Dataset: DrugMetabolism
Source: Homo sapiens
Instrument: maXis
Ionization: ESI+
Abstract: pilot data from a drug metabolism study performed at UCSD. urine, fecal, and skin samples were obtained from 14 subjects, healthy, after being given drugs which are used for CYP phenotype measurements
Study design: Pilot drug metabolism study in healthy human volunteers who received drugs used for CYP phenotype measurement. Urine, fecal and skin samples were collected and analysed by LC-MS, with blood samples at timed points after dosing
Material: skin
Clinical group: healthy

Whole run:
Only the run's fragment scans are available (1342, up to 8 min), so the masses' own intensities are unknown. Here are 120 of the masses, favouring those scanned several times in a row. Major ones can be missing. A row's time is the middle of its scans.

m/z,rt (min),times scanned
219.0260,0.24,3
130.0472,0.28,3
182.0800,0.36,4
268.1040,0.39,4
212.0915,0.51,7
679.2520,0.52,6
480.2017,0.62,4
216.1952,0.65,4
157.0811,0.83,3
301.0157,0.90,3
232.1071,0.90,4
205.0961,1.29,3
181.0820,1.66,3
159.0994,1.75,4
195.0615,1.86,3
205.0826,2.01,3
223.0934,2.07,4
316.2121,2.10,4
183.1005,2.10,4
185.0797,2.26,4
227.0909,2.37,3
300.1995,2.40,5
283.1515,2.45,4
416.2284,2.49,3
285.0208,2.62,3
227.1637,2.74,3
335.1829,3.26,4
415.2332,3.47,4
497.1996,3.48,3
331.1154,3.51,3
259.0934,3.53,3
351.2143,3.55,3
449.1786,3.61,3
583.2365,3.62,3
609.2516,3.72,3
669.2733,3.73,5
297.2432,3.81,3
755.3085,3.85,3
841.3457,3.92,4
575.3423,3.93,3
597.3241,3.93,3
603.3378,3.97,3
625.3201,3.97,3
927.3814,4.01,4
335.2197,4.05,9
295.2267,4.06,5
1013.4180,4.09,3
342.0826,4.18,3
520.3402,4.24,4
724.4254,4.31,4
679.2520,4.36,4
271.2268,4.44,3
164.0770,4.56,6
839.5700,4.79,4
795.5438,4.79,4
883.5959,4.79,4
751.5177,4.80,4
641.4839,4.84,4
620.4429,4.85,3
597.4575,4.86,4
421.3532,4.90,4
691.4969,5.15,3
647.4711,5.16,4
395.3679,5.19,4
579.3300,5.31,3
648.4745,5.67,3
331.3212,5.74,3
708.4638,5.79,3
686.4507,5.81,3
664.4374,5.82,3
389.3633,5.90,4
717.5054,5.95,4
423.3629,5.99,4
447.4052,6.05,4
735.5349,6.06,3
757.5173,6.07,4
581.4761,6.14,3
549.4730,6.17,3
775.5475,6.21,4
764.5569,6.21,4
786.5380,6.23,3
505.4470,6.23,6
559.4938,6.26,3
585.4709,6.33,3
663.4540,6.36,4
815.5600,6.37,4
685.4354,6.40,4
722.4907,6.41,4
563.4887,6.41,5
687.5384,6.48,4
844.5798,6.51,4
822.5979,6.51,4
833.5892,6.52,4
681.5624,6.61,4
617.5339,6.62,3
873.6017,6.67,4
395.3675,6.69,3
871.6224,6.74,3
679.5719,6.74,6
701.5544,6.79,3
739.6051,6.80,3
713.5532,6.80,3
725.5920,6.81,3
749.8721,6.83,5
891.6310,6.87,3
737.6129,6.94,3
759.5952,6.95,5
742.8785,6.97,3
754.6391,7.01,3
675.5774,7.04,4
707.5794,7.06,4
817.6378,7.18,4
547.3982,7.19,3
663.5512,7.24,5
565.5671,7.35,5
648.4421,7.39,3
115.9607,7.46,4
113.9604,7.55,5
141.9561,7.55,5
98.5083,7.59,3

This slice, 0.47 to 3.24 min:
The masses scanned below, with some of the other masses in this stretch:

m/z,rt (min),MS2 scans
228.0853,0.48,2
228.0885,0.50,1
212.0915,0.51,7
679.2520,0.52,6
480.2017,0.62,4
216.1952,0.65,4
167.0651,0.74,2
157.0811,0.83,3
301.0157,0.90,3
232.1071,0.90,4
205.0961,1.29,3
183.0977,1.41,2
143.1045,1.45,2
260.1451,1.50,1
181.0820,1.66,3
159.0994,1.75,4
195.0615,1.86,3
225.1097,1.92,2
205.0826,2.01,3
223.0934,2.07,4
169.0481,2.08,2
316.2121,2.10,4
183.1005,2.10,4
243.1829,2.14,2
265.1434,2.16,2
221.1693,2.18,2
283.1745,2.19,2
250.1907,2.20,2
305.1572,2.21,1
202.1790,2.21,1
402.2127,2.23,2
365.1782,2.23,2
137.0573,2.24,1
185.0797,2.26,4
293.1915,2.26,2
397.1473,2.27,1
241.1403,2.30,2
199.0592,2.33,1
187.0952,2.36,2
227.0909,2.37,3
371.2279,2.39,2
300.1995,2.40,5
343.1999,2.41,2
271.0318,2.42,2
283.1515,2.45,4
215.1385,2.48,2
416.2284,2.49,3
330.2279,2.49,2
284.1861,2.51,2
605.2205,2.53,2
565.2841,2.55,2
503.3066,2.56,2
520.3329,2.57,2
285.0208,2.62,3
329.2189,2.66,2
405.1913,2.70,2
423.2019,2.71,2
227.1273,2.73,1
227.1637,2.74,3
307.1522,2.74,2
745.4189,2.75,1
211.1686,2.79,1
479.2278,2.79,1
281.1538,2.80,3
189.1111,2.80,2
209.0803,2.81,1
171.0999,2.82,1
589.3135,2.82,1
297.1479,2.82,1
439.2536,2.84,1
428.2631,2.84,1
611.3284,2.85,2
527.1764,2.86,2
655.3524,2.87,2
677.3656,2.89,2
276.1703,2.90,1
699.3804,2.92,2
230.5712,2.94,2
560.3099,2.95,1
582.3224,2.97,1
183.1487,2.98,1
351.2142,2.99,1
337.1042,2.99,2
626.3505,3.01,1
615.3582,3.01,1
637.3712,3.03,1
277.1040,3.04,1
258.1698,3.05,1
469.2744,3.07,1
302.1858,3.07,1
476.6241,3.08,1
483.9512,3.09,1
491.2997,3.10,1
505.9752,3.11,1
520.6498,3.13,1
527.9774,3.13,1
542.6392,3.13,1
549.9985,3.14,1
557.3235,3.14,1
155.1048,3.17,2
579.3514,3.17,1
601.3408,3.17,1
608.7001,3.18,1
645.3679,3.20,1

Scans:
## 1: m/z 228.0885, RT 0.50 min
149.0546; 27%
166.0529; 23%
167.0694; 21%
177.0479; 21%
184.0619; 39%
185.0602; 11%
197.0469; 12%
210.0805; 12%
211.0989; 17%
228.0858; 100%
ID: Mass differences fit CH5N to 197.0469.

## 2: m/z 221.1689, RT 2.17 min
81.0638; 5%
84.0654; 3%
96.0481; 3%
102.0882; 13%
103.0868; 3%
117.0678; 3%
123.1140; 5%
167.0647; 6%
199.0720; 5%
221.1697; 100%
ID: Low-mass fragments fit 103.0868 C4H11N2O+.

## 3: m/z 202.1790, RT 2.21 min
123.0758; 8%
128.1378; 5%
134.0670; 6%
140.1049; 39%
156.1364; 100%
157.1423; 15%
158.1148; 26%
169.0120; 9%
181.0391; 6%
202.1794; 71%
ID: Best ion formula, uncertain: C11H24NO2+. (p = 0.57).
Peak formulas, by exact mass: m/z 140.1049 C8H14NO+ | m/z 156.1364 C9H18NO+ (loss of C2H6O) | m/z 202.1794 C11H24NO2+ precursor

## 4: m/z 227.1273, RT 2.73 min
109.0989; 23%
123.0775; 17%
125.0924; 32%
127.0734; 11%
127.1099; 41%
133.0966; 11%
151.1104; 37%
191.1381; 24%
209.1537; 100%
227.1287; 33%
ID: Best ion formula, uncertain: C12H19O4+. This scan alone may not settle the call. Some main peaks are unassigned, so the spectrum may be mixed.

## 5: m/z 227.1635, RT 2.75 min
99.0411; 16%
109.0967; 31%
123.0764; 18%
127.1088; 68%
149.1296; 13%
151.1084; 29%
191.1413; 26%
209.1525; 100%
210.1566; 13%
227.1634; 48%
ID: The ion is C13H23O3+. This scan alone may not settle the call. Some main peaks are unassigned, so the spectrum may be mixed.

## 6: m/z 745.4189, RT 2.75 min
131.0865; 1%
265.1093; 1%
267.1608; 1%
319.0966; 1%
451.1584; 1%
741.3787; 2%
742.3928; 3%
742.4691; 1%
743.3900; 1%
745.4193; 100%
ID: Best ion formula, uncertain: C32H66NaO17+. This ion alone may not settle the call.

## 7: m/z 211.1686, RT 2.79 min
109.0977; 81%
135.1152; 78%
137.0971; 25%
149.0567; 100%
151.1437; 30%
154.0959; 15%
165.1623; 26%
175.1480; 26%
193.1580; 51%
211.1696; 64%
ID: The ion is C13H23O2+. This scan alone may not settle the call.

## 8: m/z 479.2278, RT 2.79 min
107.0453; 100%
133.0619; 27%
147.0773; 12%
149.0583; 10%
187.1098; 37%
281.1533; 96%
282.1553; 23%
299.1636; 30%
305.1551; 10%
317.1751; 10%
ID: Likely formula C25H34O9 ([M+H]+, ion C25H35O9+). This scan alone may not settle the call. (p = 0.84).
Peak formulas, by exact mass: m/z 149.0583 C9H9O2+ | m/z 187.1098 C13H15O+ | m/z 281.1533 C19H21O2+ | m/z 299.1636 C19H23O3+ | m/z 305.1551 C14H25O7+ | m/z 317.1751 C19H25O4+
Candidates for C25H34O9 [M+H]+, with the chance of each: 0.20 OCC1OC(OC(CCc2ccc(O)cc2)CC(O)CCc2ccc(O)cc2)C(O)C(O)C1O | 0.80 other

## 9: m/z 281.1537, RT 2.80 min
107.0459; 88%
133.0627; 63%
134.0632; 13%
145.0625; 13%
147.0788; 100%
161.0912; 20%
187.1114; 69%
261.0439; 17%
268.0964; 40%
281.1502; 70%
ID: Best ion formula, uncertain: C19H21O2+. (p = 0.70).
Peak formulas, by exact mass: m/z 133.0627 C9H9O+ | m/z 145.0625 C10H9O+ | m/z 147.0788 C10H11O+ | m/z 187.1114 C13H15O+ (loss of C6H6O) | m/z 281.1502 C19H21O2+ precursor
Candidates, with the chance of each: 0.19 4-[7-(4-hydroxyphenyl)hepta-1,6-dienyl]phenol, Oc1ccc(C=CCCCC=Cc2ccc(O)cc2)cc1 as [M+H]+ | 0.11 1,7-bis(4-hydroxyphenyl)-(6E)-6-hepten-3-ol, Oc1ccc(C=CCCC(O)CCc2ccc(O)cc2)cc1 as [M+H-H2O]+ | 0.70 other

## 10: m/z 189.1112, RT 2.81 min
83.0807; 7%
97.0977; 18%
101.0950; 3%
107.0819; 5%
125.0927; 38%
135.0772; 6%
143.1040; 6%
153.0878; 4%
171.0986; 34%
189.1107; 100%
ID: The ion is C9H17O4+. This scan alone may not settle the call.

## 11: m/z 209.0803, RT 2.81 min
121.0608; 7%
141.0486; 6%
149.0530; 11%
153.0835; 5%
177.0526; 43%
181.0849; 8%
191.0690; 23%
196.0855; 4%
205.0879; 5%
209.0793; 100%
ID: Likely formula C11H12O4 ([M+H]+, ion C11H13O4+). (p = 0.75).
Peak formulas, by exact mass: m/z 177.0526 C10H9O3+ (loss of CH4O) | m/z 181.0849 C10H13O3+ (loss of CO) | m/z 191.0690 C11H11O3+ (loss of H2O) | m/z 209.0793 C11H13O4+ precursor
Candidates for C11H12O4 [M+H]+, with the chance of each: 0.25 Methyl ferulate, COC(=O)C=Cc1ccc(O)c(OC)c1 | 0.08 Sinapaldehyde, COc1cc(C=CC=O)cc(OC)c1O | 0.67 other

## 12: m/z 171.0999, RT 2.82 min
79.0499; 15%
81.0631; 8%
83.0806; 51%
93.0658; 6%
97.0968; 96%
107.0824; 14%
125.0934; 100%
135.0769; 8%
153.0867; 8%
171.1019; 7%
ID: The ion is C9H15O3+. This scan alone may not settle the call. Some main peaks are unassigned, so the spectrum may be mixed.

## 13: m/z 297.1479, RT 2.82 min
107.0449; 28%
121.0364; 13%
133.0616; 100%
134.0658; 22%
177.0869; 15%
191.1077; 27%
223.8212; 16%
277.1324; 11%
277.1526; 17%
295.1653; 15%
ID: Best ion formula, uncertain: C19H21O3+. Some main peaks are unassigned, so the spectrum may be mixed.

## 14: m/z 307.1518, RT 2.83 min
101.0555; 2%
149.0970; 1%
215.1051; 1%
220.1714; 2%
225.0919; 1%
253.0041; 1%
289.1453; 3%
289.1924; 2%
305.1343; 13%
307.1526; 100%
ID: Best ion formula, uncertain: C15H24NaO5+. This scan alone may not settle the call.

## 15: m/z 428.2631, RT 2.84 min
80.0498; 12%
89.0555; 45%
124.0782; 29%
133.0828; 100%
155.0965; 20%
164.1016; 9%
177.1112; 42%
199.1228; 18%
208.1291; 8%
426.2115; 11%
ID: Best ion formula, uncertain: C22H38NO7+. The call may need more than this one scan. Some main peaks are unassigned, so the spectrum may be mixed.

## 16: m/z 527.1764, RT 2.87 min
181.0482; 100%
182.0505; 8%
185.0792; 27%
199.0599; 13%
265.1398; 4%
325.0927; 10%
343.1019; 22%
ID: [M+H]+ of C24H30O13; a weak lead is COc1cc(C(=O)OCC2OC(Oc3cc(OC)c(OC)c(OC)c3)C(O)C(O)C2O)cc(OC)c1O or something close to it. (p = 0.53). Likely class: Tannins.
Peak formulas, by exact mass: m/z 181.0482 C9H9O4+ | m/z 185.0792 C9H13O4+ | m/z 199.0599 C9H11O5+ | m/z 265.1398 C15H21O4+ | m/z 325.0927 C15H17O8+ | m/z 343.1019 C15H19O9+
Candidates for C24H30O13 [M+H]+, with the chance of each: 0.12 COc1cc(C(=O)OCC2OC(Oc3cc(OC)c(OC)c(OC)c3)C(O)C(O)C2O)cc(OC)c1O | 0.04 COc1cc(OC)c(OC2OC(COC(=O)c3cc(OC)c(O)c(OC)c3)C(O)C(O)C2O)c(OC)c1 (in silico) | 0.84 other

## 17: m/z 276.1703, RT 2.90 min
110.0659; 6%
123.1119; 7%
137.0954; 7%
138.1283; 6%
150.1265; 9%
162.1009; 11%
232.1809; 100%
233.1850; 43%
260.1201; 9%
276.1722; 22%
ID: Best ion formula, uncertain: C15H22N3O2+. (p = 0.59).
Peak formulas, by exact mass: m/z 137.0954 C9H13O+ | m/z 138.1283 C9H16N+ | m/z 150.1265 C10H16N+ | m/z 162.1009 C9H12N3+ | m/z 232.1809 C14H22N3+ (loss of CO2) | m/z 276.1722 C15H22N3O2+ precursor

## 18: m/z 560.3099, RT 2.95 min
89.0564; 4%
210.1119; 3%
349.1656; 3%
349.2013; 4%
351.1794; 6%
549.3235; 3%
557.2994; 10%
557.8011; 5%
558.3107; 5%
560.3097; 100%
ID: Best ion formula, uncertain: C27H46NO11+. This scan alone may not settle the call.

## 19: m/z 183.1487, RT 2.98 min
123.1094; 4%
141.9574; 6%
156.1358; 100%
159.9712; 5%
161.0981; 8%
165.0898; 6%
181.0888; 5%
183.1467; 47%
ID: The ion is C10H19N2O+. This scan alone may not settle the call. Some main peaks are unassigned, so the spectrum may be mixed.

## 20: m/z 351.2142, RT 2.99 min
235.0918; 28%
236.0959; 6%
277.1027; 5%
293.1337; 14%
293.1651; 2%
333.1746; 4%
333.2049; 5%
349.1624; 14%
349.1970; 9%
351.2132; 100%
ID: Best ion formula, uncertain: C20H31O5+. This scan alone may not settle the call.

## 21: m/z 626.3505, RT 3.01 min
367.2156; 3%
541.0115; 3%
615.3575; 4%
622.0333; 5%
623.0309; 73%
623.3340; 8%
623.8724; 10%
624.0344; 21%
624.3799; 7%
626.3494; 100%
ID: Best ion formula, uncertain: C32H52NO11+. This scan alone may not settle the call.

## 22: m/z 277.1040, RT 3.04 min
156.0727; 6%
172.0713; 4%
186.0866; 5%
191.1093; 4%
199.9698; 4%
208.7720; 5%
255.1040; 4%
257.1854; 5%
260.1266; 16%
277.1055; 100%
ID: The ion is C13H18NaO5+. This ion alone may not settle the call.

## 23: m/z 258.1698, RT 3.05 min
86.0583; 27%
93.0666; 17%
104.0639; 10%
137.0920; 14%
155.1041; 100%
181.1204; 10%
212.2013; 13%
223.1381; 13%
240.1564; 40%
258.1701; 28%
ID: Best ion formula, uncertain: C13H24NO4+. Some main peaks are unassigned, so the spectrum may be mixed.

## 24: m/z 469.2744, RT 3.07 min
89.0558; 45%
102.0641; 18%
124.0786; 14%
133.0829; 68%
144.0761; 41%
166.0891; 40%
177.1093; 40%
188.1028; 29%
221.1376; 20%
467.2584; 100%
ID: Low-mass fragments fit 102.0641 C3H8N3O+.

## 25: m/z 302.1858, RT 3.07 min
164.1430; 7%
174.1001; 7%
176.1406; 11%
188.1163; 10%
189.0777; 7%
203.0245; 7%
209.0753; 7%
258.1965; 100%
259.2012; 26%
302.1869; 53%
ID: Ranked ion formulas (unconfirmed): C17H24N3O2+ 0.15. Mass differences fit CO2 to 258.1965. Low-mass fragments fit 164.1430 C11H18N+.

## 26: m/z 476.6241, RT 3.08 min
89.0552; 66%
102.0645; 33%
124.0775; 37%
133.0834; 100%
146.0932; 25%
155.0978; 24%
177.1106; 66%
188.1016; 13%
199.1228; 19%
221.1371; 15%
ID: Low-mass fragments fit 102.0645 C3H8N3O+.

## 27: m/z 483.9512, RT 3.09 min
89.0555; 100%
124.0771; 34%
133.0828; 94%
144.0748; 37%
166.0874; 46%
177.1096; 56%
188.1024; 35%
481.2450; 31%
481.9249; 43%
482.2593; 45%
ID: Low-mass fragments fit 144.0748 C5H10N3O2+.

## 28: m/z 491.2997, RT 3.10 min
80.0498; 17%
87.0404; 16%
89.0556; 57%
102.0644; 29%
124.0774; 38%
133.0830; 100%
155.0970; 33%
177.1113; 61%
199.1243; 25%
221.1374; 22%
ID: Low-mass fragments fit 102.0644 C3H8N3O+, 80.0498 C5H6N+.

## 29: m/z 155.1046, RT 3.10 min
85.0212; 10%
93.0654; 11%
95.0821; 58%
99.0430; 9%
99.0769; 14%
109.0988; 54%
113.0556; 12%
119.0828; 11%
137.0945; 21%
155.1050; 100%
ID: Mass differences fit H2O to 137.0945, 2 H2O to 119.0828, CH2O2 to 109.0988, C2H4O2 to 95.0821.

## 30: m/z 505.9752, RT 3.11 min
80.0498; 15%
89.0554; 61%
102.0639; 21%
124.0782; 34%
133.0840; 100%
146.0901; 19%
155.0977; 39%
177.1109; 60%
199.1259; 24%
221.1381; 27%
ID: Low-mass fragments fit 146.0901 C5H12N3O2+, 80.0498 C5H6N+.

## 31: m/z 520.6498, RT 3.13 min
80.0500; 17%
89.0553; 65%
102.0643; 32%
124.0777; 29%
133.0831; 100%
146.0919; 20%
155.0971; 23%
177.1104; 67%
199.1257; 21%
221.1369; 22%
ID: Low-mass fragments fit 102.0643 C3H8N3O+, 80.0500 C5H6N+.

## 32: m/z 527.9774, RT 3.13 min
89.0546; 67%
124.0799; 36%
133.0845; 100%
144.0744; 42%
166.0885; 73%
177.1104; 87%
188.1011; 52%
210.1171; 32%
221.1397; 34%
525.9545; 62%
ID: Low-mass fragments fit 144.0744 C5H10N3O2+.

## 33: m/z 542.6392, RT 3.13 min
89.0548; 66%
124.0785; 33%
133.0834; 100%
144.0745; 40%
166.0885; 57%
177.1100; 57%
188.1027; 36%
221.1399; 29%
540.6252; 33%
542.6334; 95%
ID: Low-mass fragments fit 144.0745 C5H10N3O2+.

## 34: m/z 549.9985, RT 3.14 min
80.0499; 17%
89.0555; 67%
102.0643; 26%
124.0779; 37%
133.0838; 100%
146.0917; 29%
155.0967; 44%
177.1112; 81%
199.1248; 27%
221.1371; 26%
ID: Low-mass fragments fit 102.0643 C3H8N3O+, 80.0499 C5H6N+.

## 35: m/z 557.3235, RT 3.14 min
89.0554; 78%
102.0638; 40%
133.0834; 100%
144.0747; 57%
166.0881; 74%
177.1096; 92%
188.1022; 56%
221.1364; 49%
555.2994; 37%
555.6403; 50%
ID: The ion is C28H49N2O7S+. This ion alone may not settle the call.

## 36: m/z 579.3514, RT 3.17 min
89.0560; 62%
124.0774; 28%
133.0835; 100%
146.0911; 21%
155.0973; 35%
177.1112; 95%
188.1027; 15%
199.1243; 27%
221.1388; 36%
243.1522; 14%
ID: Best ion formula, uncertain: C32H51O9+. This ion alone may not settle the call. Some main peaks are unassigned, so the spectrum may be mixed.

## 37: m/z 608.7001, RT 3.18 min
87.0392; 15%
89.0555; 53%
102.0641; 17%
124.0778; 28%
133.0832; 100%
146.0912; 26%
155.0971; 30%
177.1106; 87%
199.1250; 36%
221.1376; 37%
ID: Low-mass fragments fit 102.0641 C3H8N3O+.

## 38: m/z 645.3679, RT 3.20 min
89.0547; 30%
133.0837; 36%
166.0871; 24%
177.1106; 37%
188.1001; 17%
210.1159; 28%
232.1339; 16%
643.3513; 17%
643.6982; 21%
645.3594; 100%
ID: No annotation.

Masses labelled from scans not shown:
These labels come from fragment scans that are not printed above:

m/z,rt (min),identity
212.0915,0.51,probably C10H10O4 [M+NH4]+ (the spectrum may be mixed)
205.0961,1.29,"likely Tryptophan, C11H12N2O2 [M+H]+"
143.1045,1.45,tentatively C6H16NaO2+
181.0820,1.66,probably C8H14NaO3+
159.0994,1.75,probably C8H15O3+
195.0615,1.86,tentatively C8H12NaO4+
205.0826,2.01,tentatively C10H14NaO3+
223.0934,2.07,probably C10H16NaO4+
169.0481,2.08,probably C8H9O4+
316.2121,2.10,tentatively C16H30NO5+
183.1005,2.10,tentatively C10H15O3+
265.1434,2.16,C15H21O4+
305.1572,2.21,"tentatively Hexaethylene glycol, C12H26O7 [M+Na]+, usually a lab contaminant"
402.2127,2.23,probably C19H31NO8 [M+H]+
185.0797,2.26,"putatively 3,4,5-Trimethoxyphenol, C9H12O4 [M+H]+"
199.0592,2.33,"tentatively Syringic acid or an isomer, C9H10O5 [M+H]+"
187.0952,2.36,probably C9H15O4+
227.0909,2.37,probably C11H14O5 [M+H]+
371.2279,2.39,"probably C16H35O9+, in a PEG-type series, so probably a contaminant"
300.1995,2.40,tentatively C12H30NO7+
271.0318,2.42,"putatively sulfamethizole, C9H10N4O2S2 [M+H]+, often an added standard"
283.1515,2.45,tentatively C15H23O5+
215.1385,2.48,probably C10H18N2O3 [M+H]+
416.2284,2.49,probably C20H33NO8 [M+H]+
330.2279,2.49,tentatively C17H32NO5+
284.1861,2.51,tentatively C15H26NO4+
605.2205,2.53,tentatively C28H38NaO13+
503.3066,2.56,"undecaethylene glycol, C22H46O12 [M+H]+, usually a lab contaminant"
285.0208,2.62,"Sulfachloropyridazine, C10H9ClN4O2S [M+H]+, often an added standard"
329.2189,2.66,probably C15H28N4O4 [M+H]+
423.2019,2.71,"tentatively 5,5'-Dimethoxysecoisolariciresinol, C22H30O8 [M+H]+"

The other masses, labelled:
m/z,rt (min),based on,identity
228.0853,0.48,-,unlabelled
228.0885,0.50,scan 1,unlabelled
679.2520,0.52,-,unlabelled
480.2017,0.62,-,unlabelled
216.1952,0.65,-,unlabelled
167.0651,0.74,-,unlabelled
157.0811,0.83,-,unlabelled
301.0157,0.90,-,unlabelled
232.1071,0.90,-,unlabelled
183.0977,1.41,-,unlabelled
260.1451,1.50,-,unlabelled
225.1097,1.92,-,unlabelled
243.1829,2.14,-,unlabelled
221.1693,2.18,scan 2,unlabelled
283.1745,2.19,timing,"probably [M+H]+ of the molecule that gives 305.1572 (tentatively Hexaethylene glycol), usually a lab contaminant"
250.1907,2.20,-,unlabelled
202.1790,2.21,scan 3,tentatively C11H24NO2+
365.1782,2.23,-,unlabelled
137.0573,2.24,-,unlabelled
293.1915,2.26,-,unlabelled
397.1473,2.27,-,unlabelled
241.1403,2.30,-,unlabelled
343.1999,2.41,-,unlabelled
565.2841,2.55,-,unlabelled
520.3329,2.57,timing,"probably [M+NH4]+ of the molecule that gives 503.3066 (undecaethylene glycol), usually a lab contaminant"
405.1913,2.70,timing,"probably [M+H-H2O]+ of the molecule that gives 423.2019 (tentatively 5,5'-Dimethoxysecoisolariciresinol)"
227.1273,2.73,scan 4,tentatively C12H19O4+ (the spectrum may be mixed)
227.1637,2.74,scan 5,probably C13H23O3+ (the spectrum may be mixed)
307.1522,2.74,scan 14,tentatively C15H24NaO5+
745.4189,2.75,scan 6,tentatively C32H66NaO17+
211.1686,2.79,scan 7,probably C13H23O2+
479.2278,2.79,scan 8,probably C25H34O9 [M+H]+
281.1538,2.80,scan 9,tentatively C19H21O2+
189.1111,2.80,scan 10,probably C9H17O4+
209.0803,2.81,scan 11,probably C11H12O4 [M+H]+
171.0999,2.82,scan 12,probably C9H15O3+ (the spectrum may be mixed)
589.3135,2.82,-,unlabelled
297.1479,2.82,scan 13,tentatively C19H21O3+ (the spectrum may be mixed)
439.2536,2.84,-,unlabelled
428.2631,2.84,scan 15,tentatively C22H38NO7+ (the spectrum may be mixed)
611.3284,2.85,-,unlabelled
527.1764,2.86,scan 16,"tentatively COc1cc(C(=O)OCC2OC(Oc3cc(OC)c(OC)c(OC)c3)C(O)C(O)C2O)cc(OC)c1O or an isomer, C24H30O13 [M+H]+"
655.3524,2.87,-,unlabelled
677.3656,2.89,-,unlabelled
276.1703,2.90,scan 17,tentatively C15H22N3O2+
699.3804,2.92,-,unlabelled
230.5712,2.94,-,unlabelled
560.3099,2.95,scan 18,"tentatively C27H46NO11+, in a PEG-type series, so probably a contaminant"
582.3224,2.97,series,"likely a PEG-type polymer or detergent, one of a series with steps of C2H4O"
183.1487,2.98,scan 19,probably C10H19N2O+ (the spectrum may be mixed)
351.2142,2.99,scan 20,tentatively C20H31O5+
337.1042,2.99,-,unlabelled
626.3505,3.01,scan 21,"tentatively C32H52NO11+, in a PEG-type series, so probably a contaminant"
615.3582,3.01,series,"likely a PEG-type polymer or detergent, one of a series with steps of C2H4O"
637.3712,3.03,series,"likely a PEG-type polymer or detergent, one of a series with steps of C2H4O"
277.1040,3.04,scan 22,probably C13H18NaO5+
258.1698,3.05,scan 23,tentatively C13H24NO4+ (the spectrum may be mixed)
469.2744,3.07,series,"likely a PEG-type polymer or detergent, one of a series with steps of C2H4O"
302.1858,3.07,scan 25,unlabelled
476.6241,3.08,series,"likely a PEG-type polymer or detergent, one of a series with steps of C2H4O"
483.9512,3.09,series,"likely a PEG-type polymer or detergent, one of a series with steps of C2H4O"
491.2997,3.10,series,"likely a PEG-type polymer or detergent, one of a series with steps of C2H4O"
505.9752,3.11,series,"likely a PEG-type polymer or detergent, one of a series with steps of C2H4O"
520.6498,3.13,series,"likely a PEG-type polymer or detergent, one of a series with steps of C2H4O"
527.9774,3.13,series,"likely a PEG-type polymer or detergent, one of a series with steps of C2H4O"
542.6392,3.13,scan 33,unlabelled
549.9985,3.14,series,"likely a PEG-type polymer or detergent, one of a series with steps of C2H4O"
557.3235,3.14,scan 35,probably C28H49N2O7S+
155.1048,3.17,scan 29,unlabelled
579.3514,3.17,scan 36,"tentatively C32H51O9+ (the spectrum may be mixed), in a PEG-type series, so probably a contaminant"
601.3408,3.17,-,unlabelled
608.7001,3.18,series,"likely a PEG-type polymer or detergent, one of a series with steps of C2H4O"
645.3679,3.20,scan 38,unlabelled

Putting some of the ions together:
- At 2.21 min, 2 masses probably come from one molecule, tentatively Hexaethylene glycol (C12H26O7), usually a lab contaminant: 305.1572 [M+Na]+ and 283.1745 [M+H]+.
- At 2.56 min, 2 masses probably come from one molecule, undecaethylene glycol (C22H46O12), usually a lab contaminant: 503.3066 [M+H]+ and 520.3329 [M+NH4]+.
- At 2.71 min, 2 masses probably come from one molecule, tentatively 5,5'-Dimethoxysecoisolariciresinol (C22H30O8): 423.2019 [M+H]+ and 405.1913 [M+H-H2O]+.